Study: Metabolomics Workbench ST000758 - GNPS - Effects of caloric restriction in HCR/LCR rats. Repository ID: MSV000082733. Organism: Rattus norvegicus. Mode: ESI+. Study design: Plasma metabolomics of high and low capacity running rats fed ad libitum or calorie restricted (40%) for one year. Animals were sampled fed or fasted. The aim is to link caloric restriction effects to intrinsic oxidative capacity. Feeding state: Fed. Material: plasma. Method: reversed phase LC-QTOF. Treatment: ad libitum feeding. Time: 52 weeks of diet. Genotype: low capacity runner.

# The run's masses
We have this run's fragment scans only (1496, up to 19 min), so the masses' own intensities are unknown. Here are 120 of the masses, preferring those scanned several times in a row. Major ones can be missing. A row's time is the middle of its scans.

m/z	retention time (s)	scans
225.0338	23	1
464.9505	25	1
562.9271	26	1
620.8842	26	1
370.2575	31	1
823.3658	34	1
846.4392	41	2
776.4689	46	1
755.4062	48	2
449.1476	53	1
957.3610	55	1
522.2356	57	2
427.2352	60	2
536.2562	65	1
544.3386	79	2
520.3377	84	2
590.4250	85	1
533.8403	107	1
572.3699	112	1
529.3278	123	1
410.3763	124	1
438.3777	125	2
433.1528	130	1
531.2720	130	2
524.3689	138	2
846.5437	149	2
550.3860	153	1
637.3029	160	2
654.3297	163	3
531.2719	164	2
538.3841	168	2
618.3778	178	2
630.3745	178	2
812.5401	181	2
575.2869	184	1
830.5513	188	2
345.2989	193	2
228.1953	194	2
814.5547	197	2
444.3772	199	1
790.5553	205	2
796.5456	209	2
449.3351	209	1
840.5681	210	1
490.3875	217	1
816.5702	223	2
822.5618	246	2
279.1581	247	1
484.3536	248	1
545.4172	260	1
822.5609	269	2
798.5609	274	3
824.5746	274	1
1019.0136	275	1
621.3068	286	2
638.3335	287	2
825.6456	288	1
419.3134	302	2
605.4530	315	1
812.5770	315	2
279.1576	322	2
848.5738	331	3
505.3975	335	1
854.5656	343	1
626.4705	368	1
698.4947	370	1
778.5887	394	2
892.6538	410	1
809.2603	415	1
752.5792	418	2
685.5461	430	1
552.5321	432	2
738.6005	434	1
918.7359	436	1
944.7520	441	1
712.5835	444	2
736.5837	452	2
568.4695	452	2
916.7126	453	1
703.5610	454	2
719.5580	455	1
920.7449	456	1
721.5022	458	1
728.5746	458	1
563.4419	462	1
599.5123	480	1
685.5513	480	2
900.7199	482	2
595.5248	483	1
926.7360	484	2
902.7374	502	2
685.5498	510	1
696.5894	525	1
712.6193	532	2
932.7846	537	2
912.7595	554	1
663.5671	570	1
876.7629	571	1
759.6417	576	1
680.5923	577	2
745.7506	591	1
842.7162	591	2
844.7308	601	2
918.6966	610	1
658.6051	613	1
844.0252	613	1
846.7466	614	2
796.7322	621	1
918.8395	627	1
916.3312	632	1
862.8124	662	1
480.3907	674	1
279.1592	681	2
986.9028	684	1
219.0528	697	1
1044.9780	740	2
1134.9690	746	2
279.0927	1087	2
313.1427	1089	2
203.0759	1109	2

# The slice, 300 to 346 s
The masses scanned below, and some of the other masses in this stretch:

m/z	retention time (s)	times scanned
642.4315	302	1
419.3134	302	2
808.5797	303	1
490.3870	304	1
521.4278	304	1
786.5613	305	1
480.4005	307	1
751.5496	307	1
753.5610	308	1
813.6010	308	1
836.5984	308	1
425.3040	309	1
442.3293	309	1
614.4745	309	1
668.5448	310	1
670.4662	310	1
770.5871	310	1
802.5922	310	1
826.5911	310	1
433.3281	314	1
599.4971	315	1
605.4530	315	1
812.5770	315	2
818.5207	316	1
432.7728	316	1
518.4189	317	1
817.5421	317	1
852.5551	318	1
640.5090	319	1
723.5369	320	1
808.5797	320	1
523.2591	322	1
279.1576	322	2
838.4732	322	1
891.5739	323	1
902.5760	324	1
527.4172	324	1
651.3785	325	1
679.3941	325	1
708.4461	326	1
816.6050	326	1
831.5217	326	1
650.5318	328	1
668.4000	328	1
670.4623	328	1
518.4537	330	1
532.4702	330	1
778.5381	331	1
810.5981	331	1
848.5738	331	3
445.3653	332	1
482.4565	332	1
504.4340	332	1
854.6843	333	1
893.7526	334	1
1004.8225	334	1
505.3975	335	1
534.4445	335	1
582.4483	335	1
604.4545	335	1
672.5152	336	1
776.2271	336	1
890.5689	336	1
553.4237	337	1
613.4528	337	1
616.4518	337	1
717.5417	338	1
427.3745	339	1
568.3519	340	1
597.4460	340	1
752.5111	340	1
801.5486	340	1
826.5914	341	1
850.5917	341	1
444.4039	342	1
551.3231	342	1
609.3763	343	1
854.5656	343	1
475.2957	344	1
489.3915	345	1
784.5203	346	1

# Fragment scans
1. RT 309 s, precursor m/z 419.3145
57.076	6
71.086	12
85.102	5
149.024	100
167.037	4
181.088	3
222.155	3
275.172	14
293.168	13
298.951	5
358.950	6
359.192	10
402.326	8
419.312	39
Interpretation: Ion formula C26H43O4+; adduct and structure open. Class: Benzene and substituted derivatives.
Chance of each structure for C26H42O4 [M+H]+: 0.10 2-(15-methylheptadecoxycarbonyl)benzoic acid, CCC(C)CCCCCCCCCCCCCCOC(=O)c1ccccc1C(=O)O; 0.06 bis(2,4-dimethylheptyl) benzene-1,2-dicarboxylate, CCCC(C)CC(C)COC(=O)c1ccccc1C(=O)OCC(C)CC(C)CCC; 0.04 Diisononyl phthalate, CC(C)CCCCCCOC(=O)c1ccccc1C(=O)OCCCCCCC(C)C; 0.80 other
Assigned peaks: 419.312 C26H43O4+ (precursor); 149.024 C8H5O3+; 85.102 C6H13+; 71.086 C5H11+

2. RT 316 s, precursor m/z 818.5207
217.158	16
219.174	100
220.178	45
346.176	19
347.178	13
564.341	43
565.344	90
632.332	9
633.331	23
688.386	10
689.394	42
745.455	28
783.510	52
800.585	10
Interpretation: Ion formula probably C42H76NO14+.
Assigned peaks: 688.386 C34H58NO13+; 632.332 C30H50NO13+; 564.341 C27H50NO11+; 347.178 C27H23+; 219.174 C15H23O+; 217.158 C15H21O+

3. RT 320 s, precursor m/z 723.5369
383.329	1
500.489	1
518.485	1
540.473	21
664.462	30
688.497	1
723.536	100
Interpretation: Ion formula C39H77N2NaO6P+; adduct and structure open.

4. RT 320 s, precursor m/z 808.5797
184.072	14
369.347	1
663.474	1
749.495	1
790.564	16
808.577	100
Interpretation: [M+H]+ of PC 38:5, C46H82NO8P (rule-based lipid annotation). Sum composition; the individual chains are not resolved.
Assigned peaks: 808.577 C46H83NO8P+ (precursor); 184.072 C5H15NO4P+

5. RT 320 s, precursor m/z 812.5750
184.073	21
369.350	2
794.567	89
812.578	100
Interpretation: Ion formula probably C45H83NO9P+.
Assigned peaks: 812.578 C45H83NO9P+ (precursor); 794.567 C45H81NO8P+ (loss of H2O); 184.073 C5H15NO4P+

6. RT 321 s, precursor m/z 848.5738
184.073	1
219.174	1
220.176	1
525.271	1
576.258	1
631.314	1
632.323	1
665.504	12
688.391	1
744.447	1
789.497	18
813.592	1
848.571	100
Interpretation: Ion formula C46H84NNaO9P+; adduct and structure open.

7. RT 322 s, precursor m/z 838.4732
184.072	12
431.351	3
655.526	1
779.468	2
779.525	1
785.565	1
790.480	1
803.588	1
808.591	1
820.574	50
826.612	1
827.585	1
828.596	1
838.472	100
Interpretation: Ion formula probably C48H69KN3O7+. This ion alone may not settle the call.

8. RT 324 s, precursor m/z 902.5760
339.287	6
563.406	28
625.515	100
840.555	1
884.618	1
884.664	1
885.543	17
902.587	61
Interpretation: A weak lead: PI 38:5, C47H81O13P, [M+NH4]+. This scan alone may not settle the call.
Assigned peaks: 885.543 C47H82O13P+ (loss of NH3); 563.406 C30H60O7P+; 339.287 C21H39O3+

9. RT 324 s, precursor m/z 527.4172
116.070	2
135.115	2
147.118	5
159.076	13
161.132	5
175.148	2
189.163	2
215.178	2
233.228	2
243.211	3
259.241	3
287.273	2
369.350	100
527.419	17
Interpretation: Ion formula probably C33H55N2O3+.
Assigned peaks: 527.419 C33H55N2O3+ (precursor); 161.132 C12H17+; 159.076 C6H11N2O3+; 147.118 C11H15+

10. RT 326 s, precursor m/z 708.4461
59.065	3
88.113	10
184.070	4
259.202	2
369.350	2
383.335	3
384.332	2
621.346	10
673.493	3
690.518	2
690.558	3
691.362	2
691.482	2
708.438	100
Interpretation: By mass alone: 88.113 C5H14N+. No formula scored well. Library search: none.

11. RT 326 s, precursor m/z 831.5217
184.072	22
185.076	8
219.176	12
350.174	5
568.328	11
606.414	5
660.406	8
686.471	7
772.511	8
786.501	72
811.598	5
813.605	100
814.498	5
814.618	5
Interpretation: Ion formula probably C46H81KO8P+. This ion alone may not settle the call.
Assigned peaks: 219.176 C15H23O+

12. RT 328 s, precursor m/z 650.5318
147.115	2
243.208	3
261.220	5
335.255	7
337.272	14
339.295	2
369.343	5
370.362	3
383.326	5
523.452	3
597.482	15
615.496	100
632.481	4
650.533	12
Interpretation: C39H72NO6+; most likely C39H68O6 as [M+NH4]+. No structure assigned. Class: Glycerolipids.
Assigned peaks: 650.533 C39H72NO6+ (precursor); 615.496 C39H67O5+ (loss of H2O + NH3); 337.272 C21H37O3+; 261.220 C18H29O+

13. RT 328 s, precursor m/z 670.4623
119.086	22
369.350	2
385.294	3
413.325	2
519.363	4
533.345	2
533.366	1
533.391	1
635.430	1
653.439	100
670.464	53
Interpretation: C40H64NO7+; most likely C40H60O7 as [M+NH4]+. No structure assigned.
Assigned peaks: 670.464 C40H64NO7+ (precursor); 653.439 C40H61O7+ (loss of NH3); 119.086 C9H11+

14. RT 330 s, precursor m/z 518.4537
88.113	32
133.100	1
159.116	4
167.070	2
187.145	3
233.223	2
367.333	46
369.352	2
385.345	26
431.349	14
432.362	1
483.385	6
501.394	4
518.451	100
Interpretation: Tentative formulas, best first: C33H60NO3+ 0.63. The first would be C33H59NO3 as [M+H]+. If C33H60NO3+: fragment formulas: 431.349 C28H47O3+, 385.345 C27H45O+, 167.070 C9H11O3+, 159.116 C12H15+, 88.113 C5H14N+. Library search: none.

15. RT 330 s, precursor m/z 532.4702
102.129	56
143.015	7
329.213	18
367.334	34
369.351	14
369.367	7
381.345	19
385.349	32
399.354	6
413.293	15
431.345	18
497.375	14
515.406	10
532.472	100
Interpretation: Ion formula probably C34H62NO3+. This scan alone may not settle the call.

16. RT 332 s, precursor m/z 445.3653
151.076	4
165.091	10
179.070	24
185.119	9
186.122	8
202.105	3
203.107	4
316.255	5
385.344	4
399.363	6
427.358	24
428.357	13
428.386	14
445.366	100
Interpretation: C29H49O3+; most likely C29H48O3 as [M+H]+. No structure assigned.
Chance of each structure for C29H48O3 [M+H]+: 0.23 b-hydroxy-4b-methyl-5a-cholest-7-ene-4a-carboxylate, CC(C)CCCC(C)C1CCC2C3=CCC4C(C)(CCC(O)C4(C)C(=O)O)C3CCC21C; 0.22 CC(=O)Oc1cc(C)c2c(c1)CCC(C)(CCCC(C)CCCC(C)CCCC(C)C)O2; 0.05 Cc1c(C)c2c(c(C)c1O)C(=O)CC(C)(CCCC(C)CCCC(C)CCCC(C)C)O2; 0.50 other
Assigned peaks: 445.366 C29H49O3+ (precursor); 427.358 C29H47O2+ (loss of H2O); 399.363 C28H47O+ (loss of CH2O2); 385.344 C27H45O+ (loss of C2H4O2); 203.107 C13H15O2+; 185.119 C10H17O3+; 179.070 C10H11O3+; 165.091 C10H13O2+; 151.076 C9H11O2+

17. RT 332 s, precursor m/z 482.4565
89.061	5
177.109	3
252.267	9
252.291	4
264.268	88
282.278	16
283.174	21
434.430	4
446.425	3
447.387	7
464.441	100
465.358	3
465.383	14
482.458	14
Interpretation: Ion formula C30H60NO3+; adduct and structure open. This scan alone may not settle the call.

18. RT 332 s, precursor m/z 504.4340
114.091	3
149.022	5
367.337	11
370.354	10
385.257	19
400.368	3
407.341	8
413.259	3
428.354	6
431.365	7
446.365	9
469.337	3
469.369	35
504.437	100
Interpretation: Ion formula C30H59NNaO3+; adduct and structure open. This ion alone may not settle the call.

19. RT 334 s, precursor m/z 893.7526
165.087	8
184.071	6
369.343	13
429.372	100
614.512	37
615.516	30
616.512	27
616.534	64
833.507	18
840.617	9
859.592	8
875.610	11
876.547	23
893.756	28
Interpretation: Ion formula probably C58H101O6+. This scan alone may not settle the call.

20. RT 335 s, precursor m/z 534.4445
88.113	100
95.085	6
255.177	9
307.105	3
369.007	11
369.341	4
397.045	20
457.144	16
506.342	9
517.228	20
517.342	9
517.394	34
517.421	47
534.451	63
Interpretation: Losses from the precursor: NH3 to 517.421. By mass alone: 88.113 C5H14N+. No formula scored well. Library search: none.

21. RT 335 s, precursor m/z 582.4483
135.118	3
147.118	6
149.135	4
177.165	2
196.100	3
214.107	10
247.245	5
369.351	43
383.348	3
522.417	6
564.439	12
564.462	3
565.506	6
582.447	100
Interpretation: Ion formula probably C37H60NO4+. This ion alone may not settle the call.
Assigned peaks: 582.447 C37H60NO4+ (precursor); 564.439 C37H58NO3+ (loss of H2O); 369.351 C27H45+; 214.107 C10H16NO4+; 177.165 C13H21+; 147.118 C11H15+; 135.118 C10H15+

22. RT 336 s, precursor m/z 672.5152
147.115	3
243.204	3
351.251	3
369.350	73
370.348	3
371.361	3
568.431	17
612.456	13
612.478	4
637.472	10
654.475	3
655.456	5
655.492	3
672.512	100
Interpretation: Ion formula probably C39H71NNaO6+. This ion alone may not settle the call.
Assigned peaks: 672.512 C39H71NNaO6+ (precursor); 655.492 C39H68NaO6+ (loss of NH3); 612.456 C36H63NNaO5+ (loss of C3H8O); 568.431 C34H59NNaO4+; 370.348 C26H44N+

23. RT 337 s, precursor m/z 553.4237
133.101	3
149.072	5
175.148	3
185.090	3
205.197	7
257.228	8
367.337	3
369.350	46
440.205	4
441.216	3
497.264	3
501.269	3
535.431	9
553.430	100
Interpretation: Ion formula probably C36H57O4+. This ion alone may not settle the call.
Assigned peaks: 553.430 C36H57O4+ (precursor); 369.350 C27H45+; 367.337 C27H43+; 257.228 C19H29+; 205.197 C15H25+; 175.148 C13H19+; 133.101 C10H13+

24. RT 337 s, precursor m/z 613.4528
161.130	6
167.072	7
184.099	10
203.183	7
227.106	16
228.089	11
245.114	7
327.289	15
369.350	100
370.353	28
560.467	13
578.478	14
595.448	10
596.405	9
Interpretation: Ion formula probably C37H61N2O5+.
Chance of each structure: 0.08 CC(C)CCCC(C)C1CCC2C3CC=C4CC(OC5OC(Cn6cc[n+](C)c6)C(O)C(O)C5O)CCC4(C)C3CCC12C as [M]+; 0.03 C=CCNC(=O)C12CCC(C)(C)CC1C1=CCC3C4(C)CC(OC(C)=O)C(OC(C)=O)C(C)(C)C4CCC3(C)C1(C)CC2 as [M+NH4]+; 0.89 other
Assigned peaks: 595.448 C37H59N2O4+ (loss of H2O); 327.289 C20H39O3+; 245.114 C10H17N2O5+; 227.106 C15H15O2+

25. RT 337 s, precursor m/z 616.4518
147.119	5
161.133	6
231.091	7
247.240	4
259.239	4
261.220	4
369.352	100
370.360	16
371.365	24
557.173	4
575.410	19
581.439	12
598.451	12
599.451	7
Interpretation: Ion formula probably C37H62NO6+.
Chance of each structure for C37H58O6 [M+NH4]+: 0.39 CC(=O)OCC1OC(OC2CCC3(C)C(=CCC4C3CCC3(C)C(C(C)CCCC(C)C)CCC43)C2)C=CC1OC(C)=O; 0.61 other
Assigned peaks: 598.451 C37H60NO5+ (loss of H2O); 371.365 C27H47+; 369.352 C27H45+; 261.220 C18H29O+; 161.133 C12H17+

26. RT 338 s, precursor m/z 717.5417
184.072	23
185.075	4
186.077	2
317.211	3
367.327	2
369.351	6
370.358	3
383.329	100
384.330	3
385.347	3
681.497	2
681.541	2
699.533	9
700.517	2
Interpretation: Tentative formulas, best first: C39H77N2O7S+ 0.24. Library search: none.

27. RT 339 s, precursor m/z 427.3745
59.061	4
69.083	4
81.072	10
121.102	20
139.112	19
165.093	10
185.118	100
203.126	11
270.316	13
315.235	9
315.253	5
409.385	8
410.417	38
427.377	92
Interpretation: C26H51O4+; most likely C26H50O4 as [M+H]+. No structure assigned. Class: Fatty Acyls.
Assigned peaks: 427.377 C26H51O4+ (precursor); 315.253 C18H35O4+; 185.118 C10H17O3+; 139.112 C9H15O+; 121.102 C9H13+

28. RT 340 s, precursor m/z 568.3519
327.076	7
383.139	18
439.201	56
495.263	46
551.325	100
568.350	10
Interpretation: C34H51NO4P+; most likely C34H47O4P as [M+NH4]+. No structure assigned.
Chance of each structure for C34H47O4P [M+NH4]+: 0.22 bis(2,4-ditert-butylphenyl) phenyl phosphate, CC(C)(C)c1ccc(OP(=O)(Oc2ccccc2)Oc2ccc(C(C)(C)C)cc2C(C)(C)C)c(C(C)(C)C)c1; 0.12 CC(C)(C)c1ccc(OP(=O)(Oc2ccc(C(C)(C)C)cc2)Oc2ccc(C(C)(C)C)cc2C(C)(C)C)cc1 (in silico); 0.66 other
Assigned peaks: 568.350 C34H51NO4P+ (precursor); 551.325 C34H48O4P+ (loss of NH3); 495.263 C30H40O4P+ (loss of C4H11N); 439.201 C26H32O4P+; 383.139 C22H24O4P+; 327.076 C18H16O4P+

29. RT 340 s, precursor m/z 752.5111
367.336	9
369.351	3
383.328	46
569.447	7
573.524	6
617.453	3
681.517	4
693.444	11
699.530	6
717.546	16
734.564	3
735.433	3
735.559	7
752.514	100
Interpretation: Ion formula probably C40H76NNaO8P+. Class: Glycerophospholipids.
Assigned peaks: 752.514 C40H76NNaO8P+ (precursor); 699.530 C40H76O7P+ (loss of NNaO); 693.444 C37H67NaO8P+ (loss of C3H9N)

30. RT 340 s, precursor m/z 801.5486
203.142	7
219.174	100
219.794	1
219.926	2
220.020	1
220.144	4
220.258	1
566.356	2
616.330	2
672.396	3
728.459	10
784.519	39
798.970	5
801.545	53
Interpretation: [M+NH4]+ of C48H69N3O6; best candidate, uncertain: Irganox 3114, CC(C)(C)c1cc(Cn2c(=O)n(Cc3cc(C(C)(C)C)c(O)c(C(C)(C)C)c3)c(=O)n(Cc3cc(C(C)(C)C)c(O)c(C(C)(C)C)c3)c2=O)cc(C(C)(C)C)c1O. Class: Benzene and substituted derivatives.
Chance of each structure for C48H69N3O6 [M+NH4]+: 0.66 Irganox 3114, CC(C)(C)c1cc(Cn2c(=O)n(Cc3cc(C(C)(C)C)c(O)c(C(C)(C)C)c3)c(=O)n(Cc3cc(C(C)(C)C)c(O)c(C(C)(C)C)c3)c2=O)cc(C(C)(C)C)c1O; 0.34 other
Assigned peaks: 801.545 C48H73N4O6+ (precursor); 784.519 C48H70N3O6+ (loss of NH3); 728.459 C44H62N3O6+ (loss of C4H11N); 220.144 C12H18N3O+; 219.174 C15H23O+; 203.142 C14H19O+

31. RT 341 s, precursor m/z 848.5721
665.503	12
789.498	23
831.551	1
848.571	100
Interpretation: Likely the lipid PC 38:4;O (C46H84NO9P, [M+Na]+).
Assigned peaks: 848.571 C46H84NNaO9P+ (precursor); 789.498 C43H75NaO9P+ (loss of C3H9N)

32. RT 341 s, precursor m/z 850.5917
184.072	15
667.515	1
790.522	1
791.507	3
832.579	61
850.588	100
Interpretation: A weak lead: PC 40:6;O, C48H84NO9P, [M+H]+.
Assigned peaks: 850.588 C48H85NO9P+ (precursor); 832.579 C48H83NO8P+ (loss of H2O); 184.072 C5H15NO4P+

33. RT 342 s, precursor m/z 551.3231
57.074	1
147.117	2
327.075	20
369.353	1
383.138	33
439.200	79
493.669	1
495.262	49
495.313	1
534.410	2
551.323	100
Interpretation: Elutes with scan 28, and the two masses fit one molecule, C34H47O4P, as [M+NH4]+ there and [M+H]+ here. [M+H]+ of C34H47O4P; best candidate, uncertain: bis(2,4-ditert-butylphenyl) phenyl phosphate, CC(C)(C)c1ccc(OP(=O)(Oc2ccccc2)Oc2ccc(C(C)(C)C)cc2C(C)(C)C)c(C(C)(C)C)c1. Class: Organic phosphoric acids and derivatives.
Chance of each structure for C34H47O4P [M+H]+: 0.55 bis(2,4-ditert-butylphenyl) phenyl phosphate, CC(C)(C)c1ccc(OP(=O)(Oc2ccccc2)Oc2ccc(C(C)(C)C)cc2C(C)(C)C)c(C(C)(C)C)c1; 0.45 other
Assigned peaks: 551.323 C34H48O4P+ (precursor); 495.262 C30H40O4P+ (loss of C4H8); 439.200 C26H32O4P+; 383.138 C22H24O4P+; 327.075 C18H16O4P+

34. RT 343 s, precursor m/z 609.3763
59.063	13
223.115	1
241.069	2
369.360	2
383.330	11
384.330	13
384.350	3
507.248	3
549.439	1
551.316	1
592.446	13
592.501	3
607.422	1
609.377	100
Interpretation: Ion formula probably C36H54N2O4P+. This ion alone may not settle the call.

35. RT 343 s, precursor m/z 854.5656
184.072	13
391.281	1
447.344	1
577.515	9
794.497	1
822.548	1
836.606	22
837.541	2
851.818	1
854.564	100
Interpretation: Ion formula probably C50H81NO8P+.
Assigned peaks: 854.564 C50H81NO8P+ (precursor); 837.541 C50H78O8P+ (loss of NH3); 184.072 C5H15NO4P+

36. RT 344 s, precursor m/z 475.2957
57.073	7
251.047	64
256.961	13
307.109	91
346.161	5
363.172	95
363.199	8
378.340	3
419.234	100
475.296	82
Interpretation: [M+H]+ of C28H43O4P; best candidate, uncertain: bis(2,4-ditert-butylphenyl) hydrogen phosphate, CC(C)(C)c1ccc(OP(=O)(O)Oc2ccc(C(C)(C)C)cc2C(C)(C)C)c(C(C)(C)C)c1. Class: Organic phosphoric acids and derivatives.
Chance of each structure for C28H43O4P [M+H]+: 0.59 bis(2,4-ditert-butylphenyl) hydrogen phosphate, CC(C)(C)c1ccc(OP(=O)(O)Oc2ccc(C(C)(C)C)cc2C(C)(C)C)c(C(C)(C)C)c1; 0.41 other
Assigned peaks: 475.296 C28H44O4P+ (precursor); 419.234 C24H36O4P+ (loss of C4H8); 363.172 C20H28O4P+; 307.109 C16H20O4P+

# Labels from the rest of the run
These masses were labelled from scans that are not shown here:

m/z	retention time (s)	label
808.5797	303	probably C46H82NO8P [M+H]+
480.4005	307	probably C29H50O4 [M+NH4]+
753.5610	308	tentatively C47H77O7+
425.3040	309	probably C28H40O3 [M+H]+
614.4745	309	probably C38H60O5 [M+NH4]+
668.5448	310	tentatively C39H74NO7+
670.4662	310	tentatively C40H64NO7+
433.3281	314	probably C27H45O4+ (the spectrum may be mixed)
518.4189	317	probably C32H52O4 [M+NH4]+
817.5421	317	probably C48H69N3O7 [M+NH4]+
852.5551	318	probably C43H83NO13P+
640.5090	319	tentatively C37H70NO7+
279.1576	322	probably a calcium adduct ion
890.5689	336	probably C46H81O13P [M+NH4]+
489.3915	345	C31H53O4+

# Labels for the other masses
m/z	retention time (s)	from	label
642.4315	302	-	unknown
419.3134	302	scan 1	C26H43O4+
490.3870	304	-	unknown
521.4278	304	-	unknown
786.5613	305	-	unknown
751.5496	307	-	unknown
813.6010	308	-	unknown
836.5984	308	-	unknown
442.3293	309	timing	probably [M+NH4]+ of the molecule that gives 425.3040 (C28H40O3)
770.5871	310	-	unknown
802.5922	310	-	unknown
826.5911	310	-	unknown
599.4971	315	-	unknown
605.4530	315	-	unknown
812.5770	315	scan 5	tentatively C45H83NO9P+
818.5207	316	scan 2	tentatively C42H76NO14+
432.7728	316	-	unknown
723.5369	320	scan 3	probably C39H77N2NaO6P+
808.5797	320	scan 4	PC 38:5, C46H82NO8P [M+H]+
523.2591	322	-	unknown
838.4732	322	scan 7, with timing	probably [M+K]+ of the molecule that gives 817.5421 (C48H69N3O7)
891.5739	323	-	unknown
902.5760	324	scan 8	tentatively PI 38:5, C47H81O13P [M+NH4]+
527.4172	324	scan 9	tentatively C33H55N2O3+
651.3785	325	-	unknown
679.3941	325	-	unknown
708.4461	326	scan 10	unknown
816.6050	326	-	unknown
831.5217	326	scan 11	tentatively C46H81KO8P+
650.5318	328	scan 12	probably C39H68O6 [M+NH4]+
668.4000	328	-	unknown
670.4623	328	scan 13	probably C40H60O7 [M+NH4]+
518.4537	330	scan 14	unknown
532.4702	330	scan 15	tentatively C34H62NO3+
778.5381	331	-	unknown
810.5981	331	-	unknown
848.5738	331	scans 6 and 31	likely PC 38:4;O, C46H84NO9P [M+Na]+
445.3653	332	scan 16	probably C29H48O3 [M+H]+
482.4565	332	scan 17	probably C30H60NO3+
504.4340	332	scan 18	probably C30H59NNaO3+
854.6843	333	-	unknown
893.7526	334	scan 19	tentatively C58H101O6+
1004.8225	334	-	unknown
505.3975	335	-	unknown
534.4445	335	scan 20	unknown
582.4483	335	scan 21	tentatively C37H60NO4+
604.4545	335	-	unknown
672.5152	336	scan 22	tentatively C39H71NNaO6+
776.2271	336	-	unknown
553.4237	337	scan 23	tentatively C36H57O4+
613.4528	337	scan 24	tentatively C37H61N2O5+
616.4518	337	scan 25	tentatively C37H62NO6+
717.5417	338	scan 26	unknown
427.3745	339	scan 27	probably C26H50O4 [M+H]+
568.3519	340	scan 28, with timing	probably [M+NH4]+ of the molecule that gives 551.3231 (tentatively bis(2,4-ditert-butylphenyl) phenyl phosphate), usually a lab contaminant
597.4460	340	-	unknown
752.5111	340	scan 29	tentatively C40H76NNaO8P+
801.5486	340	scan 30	tentatively Irganox 3114, C48H69N3O6 [M+NH4]+, usually a lab contaminant
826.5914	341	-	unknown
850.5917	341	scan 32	tentatively PC 40:6;O, C48H84NO9P [M+H]+
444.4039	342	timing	probably [M+NH4]+ of the molecule that gives 427.3745 (C26H50O4)
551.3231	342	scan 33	tentatively bis(2,4-ditert-butylphenyl) phenyl phosphate, C34H47O4P [M+H]+, usually a lab contaminant
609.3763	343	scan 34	tentatively C36H54N2O4P+
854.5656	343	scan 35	tentatively C50H81NO8P+
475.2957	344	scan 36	tentatively bis(2,4-ditert-butylphenyl) hydrogen phosphate, C28H43O4P [M+H]+, usually a lab contaminant
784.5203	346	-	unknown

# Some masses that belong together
- At 309 s, 2 masses probably come from one molecule, C28H40O3: 425.3040 [M+H]+ and 442.3293 [M+NH4]+.
- At 317 s, 2 masses probably come from one molecule, C48H69N3O7: 817.5421 [M+NH4]+ and 838.4732 [M+K]+.
- At 339 s, 2 masses probably come from one molecule, C26H50O4: 427.3745 [M+H]+ and 444.4039 [M+NH4]+.
- At 342 s, 2 masses probably come from one molecule, tentatively bis(2,4-ditert-butylphenyl) phenyl phosphate (C34H47O4P), usually a lab contaminant: 551.3231 [M+H]+ and 568.3519 [M+NH4]+.